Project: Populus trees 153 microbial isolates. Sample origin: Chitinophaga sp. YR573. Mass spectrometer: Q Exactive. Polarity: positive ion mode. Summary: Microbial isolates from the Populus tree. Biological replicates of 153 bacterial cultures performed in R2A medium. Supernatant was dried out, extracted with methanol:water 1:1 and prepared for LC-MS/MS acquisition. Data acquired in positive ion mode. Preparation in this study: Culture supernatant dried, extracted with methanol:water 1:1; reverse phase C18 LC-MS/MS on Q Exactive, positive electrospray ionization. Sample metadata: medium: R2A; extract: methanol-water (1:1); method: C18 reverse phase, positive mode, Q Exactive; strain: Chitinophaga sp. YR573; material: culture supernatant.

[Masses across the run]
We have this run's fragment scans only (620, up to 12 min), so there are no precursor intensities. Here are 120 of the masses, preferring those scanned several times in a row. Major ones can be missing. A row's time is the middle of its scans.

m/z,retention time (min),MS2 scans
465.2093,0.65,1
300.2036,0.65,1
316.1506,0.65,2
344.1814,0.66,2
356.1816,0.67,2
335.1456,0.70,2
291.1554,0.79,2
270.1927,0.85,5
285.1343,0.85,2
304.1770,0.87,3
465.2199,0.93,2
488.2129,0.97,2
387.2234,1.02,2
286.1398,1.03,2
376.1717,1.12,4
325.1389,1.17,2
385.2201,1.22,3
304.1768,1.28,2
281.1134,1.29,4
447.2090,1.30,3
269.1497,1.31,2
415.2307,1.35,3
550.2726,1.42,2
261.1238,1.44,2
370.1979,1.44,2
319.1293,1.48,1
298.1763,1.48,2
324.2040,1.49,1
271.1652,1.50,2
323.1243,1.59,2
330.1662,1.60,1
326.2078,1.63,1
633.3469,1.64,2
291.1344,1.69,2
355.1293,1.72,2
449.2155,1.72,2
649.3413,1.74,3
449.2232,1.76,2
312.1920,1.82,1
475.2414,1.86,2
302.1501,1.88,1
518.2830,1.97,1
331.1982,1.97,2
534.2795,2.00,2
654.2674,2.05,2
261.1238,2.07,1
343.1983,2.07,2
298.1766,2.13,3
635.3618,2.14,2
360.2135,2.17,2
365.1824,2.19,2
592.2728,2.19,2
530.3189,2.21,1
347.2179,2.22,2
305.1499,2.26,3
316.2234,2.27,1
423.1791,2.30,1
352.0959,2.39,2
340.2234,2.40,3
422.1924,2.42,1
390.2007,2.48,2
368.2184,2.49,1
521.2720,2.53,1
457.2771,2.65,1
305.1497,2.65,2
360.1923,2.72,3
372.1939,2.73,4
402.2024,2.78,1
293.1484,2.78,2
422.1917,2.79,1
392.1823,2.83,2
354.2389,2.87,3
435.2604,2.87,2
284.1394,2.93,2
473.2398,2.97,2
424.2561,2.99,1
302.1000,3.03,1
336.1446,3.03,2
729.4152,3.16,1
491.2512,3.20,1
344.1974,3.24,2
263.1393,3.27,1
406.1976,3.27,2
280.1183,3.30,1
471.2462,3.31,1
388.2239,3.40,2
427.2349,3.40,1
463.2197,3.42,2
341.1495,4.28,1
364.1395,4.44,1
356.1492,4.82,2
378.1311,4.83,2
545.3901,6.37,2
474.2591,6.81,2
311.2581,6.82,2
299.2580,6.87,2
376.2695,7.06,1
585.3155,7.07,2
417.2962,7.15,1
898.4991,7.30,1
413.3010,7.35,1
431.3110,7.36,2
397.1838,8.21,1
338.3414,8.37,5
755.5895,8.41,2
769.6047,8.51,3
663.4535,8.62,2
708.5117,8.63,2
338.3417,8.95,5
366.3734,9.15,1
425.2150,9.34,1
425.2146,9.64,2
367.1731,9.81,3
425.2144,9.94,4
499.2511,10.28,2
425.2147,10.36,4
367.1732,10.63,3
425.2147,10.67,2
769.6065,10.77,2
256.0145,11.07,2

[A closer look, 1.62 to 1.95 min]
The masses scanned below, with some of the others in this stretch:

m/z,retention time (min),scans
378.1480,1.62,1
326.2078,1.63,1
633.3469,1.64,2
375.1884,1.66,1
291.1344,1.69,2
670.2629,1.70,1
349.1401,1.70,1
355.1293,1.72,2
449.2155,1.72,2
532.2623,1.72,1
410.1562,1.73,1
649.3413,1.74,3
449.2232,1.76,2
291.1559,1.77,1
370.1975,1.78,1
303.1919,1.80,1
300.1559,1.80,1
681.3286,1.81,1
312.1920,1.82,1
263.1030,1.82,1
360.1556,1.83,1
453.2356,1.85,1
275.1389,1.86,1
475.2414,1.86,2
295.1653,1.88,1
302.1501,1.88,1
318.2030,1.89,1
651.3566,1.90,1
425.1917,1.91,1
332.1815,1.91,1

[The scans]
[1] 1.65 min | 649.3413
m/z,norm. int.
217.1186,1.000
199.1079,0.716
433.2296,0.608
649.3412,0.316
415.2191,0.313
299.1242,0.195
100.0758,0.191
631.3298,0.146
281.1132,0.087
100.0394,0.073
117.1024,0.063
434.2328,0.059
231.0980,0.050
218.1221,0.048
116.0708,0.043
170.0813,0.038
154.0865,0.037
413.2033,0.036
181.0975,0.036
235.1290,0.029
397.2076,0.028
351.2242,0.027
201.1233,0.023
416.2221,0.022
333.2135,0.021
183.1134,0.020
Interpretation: Peaks explained: 299.1242 C13H19N2O6+, 217.1186 C9H17N2O4+, 199.1079 C9H15N2O3+. Ion C27H49N6O12+, likely [M+H]+ of C27H48N6O12; structure open. Class: Macrolactams.

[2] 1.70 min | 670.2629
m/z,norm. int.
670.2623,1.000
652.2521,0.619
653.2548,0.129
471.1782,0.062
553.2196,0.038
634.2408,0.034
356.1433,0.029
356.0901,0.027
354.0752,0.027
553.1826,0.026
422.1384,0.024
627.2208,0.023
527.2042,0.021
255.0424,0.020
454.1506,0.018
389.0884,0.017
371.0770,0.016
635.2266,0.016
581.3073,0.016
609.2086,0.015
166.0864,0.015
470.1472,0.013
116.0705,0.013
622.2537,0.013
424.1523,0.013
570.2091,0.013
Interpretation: Tentative formulas, best first: C36H41NNaO10+, score 0.76. The first would be C36H41NO10 as [M+Na]+. Assuming C36H41NNaO10+: assigned product ions: 652.2521 C36H39NNaO9+, 553.2196 C32H34NaO7+, 553.1826 C31H30NaO8+, 471.1782 C27H28NaO6+, 356.1433 C27H18N+, 356.0901 C20H15NNaO4+. Precursor loses H2O to 652.2521.

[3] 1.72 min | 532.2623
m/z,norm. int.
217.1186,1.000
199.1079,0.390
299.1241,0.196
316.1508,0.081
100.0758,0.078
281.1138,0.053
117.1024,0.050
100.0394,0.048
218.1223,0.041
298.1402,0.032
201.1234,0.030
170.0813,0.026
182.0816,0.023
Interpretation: Ion C22H38N5O10+, likely [M+H]+ of C22H37N5O10; structure open. A better scan would help confirm this.

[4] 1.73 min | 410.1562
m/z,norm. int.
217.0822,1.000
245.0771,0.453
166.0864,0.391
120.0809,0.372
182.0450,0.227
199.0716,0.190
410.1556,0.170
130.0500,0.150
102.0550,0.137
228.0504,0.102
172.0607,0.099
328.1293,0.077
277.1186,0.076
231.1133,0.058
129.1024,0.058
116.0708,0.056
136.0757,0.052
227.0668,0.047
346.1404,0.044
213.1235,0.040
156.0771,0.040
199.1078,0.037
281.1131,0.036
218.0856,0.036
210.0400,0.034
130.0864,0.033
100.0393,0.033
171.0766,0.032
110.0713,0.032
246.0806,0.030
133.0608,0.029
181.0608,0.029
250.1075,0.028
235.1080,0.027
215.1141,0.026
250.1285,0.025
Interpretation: Fragments: 245.0771 C9H13N2O6+, 217.0822 C8H13N2O5+. Ion C18H24N3O8+, likely [M+H]+ of C18H23N3O8; structure open.
Structure candidates for C18H23N3O8 [M+H]+, most likely first: Asp-Glu-Phe, NC(CC(=O)O)C(=O)NC(CCC(=O)O)C(=O)NC(Cc1ccccc1)C(=O)O (46%); none of these (54%)

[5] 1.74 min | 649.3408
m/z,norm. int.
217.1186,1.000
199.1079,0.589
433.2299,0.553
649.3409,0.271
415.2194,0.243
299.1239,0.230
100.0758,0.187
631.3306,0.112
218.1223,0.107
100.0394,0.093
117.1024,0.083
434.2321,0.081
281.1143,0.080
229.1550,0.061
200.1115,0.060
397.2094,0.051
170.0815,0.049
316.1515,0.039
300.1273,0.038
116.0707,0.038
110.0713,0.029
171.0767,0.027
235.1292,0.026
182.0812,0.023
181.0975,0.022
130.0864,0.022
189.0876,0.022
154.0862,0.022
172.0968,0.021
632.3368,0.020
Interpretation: Fragment formulas: 299.1239 C13H19N2O6+, 217.1186 C9H17N2O4+, 199.1079 C9H15N2O3+. Ion C27H49N6O12+, likely [M+H]+ of C27H48N6O12; structure open. Class: Macrolactams.

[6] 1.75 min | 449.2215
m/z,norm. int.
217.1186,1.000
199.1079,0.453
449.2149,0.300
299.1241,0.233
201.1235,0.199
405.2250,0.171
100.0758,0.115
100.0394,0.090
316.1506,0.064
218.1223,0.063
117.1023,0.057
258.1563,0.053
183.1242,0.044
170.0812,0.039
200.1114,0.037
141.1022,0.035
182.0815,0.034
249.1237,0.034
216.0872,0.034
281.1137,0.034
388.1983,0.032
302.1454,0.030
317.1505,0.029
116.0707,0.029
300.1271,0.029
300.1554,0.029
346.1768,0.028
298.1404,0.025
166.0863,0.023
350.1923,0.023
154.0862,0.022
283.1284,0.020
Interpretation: By mass alone: 117.1023 C5H13N2O+, 100.0758 C5H10NO+, 100.0394 C4H6NO2+.

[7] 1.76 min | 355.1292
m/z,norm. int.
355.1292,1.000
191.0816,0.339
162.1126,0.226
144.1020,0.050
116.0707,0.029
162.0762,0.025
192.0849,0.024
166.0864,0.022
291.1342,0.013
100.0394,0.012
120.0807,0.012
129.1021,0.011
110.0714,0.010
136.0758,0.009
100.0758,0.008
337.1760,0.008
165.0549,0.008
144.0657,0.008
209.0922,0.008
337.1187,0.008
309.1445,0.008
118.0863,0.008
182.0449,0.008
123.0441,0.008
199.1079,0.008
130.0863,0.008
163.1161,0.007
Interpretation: Assigned ions: 191.0816 C10H11N2O2+, 166.0864 C9H12NO2+, 162.0762 C6H12NO4+, 116.0707 C5H10NO2+. C19H19N2O5+ fits the precursor's mass; [M+H]+ of C19H18N2O5. Structure not assigned.

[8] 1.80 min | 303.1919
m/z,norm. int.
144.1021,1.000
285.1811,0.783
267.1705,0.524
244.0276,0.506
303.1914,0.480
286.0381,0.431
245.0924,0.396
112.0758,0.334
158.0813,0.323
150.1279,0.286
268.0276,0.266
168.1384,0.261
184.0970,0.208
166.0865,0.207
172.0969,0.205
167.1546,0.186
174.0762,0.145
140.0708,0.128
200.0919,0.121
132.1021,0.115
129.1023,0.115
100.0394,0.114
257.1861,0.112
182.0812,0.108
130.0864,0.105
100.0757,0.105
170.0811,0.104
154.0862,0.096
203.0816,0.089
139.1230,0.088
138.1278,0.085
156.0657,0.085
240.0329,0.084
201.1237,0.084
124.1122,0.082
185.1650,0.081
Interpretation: Ion C14H27N2O5+, likely [M+H]+ of C14H26N2O5; structure open.

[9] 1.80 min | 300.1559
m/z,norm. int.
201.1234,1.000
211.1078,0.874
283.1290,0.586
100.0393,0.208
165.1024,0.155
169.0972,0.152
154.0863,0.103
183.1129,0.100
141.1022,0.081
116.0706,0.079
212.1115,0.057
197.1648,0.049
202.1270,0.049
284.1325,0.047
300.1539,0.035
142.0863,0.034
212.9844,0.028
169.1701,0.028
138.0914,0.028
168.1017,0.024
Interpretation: Assigned product ions: 283.1290 C13H19N2O5+, 211.1078 C10H15N2O3+, 201.1234 C9H17N2O3+, 100.0393 C4H6NO2+. Ion C13H22N3O5+, likely [M+H]+ of C13H21N3O5; structure open.

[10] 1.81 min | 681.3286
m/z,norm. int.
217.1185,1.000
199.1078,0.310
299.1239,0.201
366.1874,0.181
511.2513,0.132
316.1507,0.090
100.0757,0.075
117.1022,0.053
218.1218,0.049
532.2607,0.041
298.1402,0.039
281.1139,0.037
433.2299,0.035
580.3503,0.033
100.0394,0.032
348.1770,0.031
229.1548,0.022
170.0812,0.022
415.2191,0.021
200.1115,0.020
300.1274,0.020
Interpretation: By mass alone: 117.1022 C5H13N2O+, 100.0757 C5H10NO+.

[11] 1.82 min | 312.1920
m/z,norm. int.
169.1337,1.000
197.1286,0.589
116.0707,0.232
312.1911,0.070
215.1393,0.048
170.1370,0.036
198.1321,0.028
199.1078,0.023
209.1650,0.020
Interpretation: Fragment formulas: 197.1286 C10H17N2O2+, 169.1337 C9H17N2O+, 116.0707 C5H10NO2+. Tentatively Pro-Val-Pro, CC(C)C(NC(=O)C1CCCN1)C(=O)N1CCCC1C(=O)O or a related isomer (C15H25N3O4, [M+H]+). Class: Carboxylic acids and derivatives.
Structure candidates for C15H25N3O4 [M+H]+, most likely first: Pro-Val-Pro, CC(C)C(NC(=O)C1CCCN1)C(=O)N1CCCC1C(=O)O (30%); Val-pro-pro, CC(C)C(N)C(=O)N1CCCC1C(=O)N1CCCC1C(=O)O (11%); none of these (59%)

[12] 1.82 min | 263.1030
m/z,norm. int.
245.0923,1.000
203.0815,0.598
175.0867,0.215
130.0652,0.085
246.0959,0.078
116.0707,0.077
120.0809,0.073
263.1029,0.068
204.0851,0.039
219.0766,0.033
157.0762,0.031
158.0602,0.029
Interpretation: Fragments: 245.0923 C13H13N2O3+, 203.0815 C11H11N2O2+, 175.0867 C10H11N2O+. Tentatively O=C(O)CC1NC(=O)C(Cc2ccccc2)NC1=O or a related isomer (C13H14N2O4, [M+H]+). Class: Carboxylic acids and derivatives.

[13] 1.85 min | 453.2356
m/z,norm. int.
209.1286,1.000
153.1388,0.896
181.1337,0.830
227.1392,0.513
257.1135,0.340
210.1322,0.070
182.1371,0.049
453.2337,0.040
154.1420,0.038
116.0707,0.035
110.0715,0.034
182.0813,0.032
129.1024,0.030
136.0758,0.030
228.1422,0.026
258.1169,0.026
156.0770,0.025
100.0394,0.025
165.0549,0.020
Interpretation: Assigned ions: 209.1286 C11H17N2O2+, 181.1337 C10H17N2O+, 153.1388 C9H17N2+. Ion C21H33N4O7+, likely [M+H]+ of C21H32N4O7; structure open.

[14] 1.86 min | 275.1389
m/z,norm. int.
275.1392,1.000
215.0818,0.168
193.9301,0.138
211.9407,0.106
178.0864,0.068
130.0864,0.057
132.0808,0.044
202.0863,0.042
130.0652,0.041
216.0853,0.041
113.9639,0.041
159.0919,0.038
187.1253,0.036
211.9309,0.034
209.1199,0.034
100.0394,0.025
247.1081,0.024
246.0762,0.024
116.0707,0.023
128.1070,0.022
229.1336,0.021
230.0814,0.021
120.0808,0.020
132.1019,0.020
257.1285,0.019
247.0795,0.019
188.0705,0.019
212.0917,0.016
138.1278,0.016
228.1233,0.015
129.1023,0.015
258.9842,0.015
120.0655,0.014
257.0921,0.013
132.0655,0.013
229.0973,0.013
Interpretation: Ion C15H19N2O3+, likely [M+H]+ of C15H18N2O3; structure open. A better scan would help confirm this.

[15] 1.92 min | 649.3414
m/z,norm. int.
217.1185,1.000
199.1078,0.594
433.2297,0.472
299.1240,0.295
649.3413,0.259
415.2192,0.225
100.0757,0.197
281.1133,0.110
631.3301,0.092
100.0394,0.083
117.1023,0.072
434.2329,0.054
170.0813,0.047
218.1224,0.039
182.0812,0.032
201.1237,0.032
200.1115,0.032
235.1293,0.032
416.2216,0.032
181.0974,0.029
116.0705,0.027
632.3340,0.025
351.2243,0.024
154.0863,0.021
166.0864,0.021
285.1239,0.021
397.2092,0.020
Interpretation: Assigned product ions: 631.3301 C27H47N6O11+, 299.1240 C13H19N2O6+, 281.1133 C13H17N2O5+, 217.1185 C9H17N2O4+, 199.1078 C9H15N2O3+, 100.0757 C5H10NO+. Ion C27H49N6O12+, likely [M+H]+ of C27H48N6O12; structure open. Class: Macrolactams.

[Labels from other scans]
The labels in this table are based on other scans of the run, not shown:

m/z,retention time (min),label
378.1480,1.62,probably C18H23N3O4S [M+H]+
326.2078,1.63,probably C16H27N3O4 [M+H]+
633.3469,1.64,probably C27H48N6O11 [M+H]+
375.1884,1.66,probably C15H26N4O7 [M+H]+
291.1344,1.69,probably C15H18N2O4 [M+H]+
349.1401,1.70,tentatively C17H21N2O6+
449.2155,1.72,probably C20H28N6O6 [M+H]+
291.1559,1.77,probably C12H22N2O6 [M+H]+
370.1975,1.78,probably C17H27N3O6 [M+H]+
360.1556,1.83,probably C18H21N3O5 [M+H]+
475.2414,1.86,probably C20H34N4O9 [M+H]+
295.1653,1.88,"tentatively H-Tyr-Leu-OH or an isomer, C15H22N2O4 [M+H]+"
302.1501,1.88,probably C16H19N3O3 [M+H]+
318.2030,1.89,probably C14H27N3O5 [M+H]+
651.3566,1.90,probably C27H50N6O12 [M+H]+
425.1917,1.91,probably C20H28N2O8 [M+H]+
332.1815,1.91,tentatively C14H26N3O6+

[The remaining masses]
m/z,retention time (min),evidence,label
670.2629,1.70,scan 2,unassigned
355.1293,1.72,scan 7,probably C19H18N2O5 [M+H]+
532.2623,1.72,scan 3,probably C22H37N5O10 [M+H]+
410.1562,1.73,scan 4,probably C18H23N3O8 [M+H]+
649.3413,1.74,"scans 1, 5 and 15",probably C27H48N6O12 [M+H]+
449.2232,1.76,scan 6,unassigned
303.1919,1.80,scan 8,probably C14H26N2O5 [M+H]+
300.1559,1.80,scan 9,probably C13H21N3O5 [M+H]+
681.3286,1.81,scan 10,unassigned
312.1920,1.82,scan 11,"tentatively Pro-Val-Pro or an isomer, C15H25N3O4 [M+H]+"
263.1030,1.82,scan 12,"tentatively O=C(O)CC1NC(=O)C(Cc2ccccc2)NC1=O or an isomer, C13H14N2O4 [M+H]+"
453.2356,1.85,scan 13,probably C21H32N4O7 [M+H]+
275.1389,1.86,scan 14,probably C15H18N2O3 [M+H]+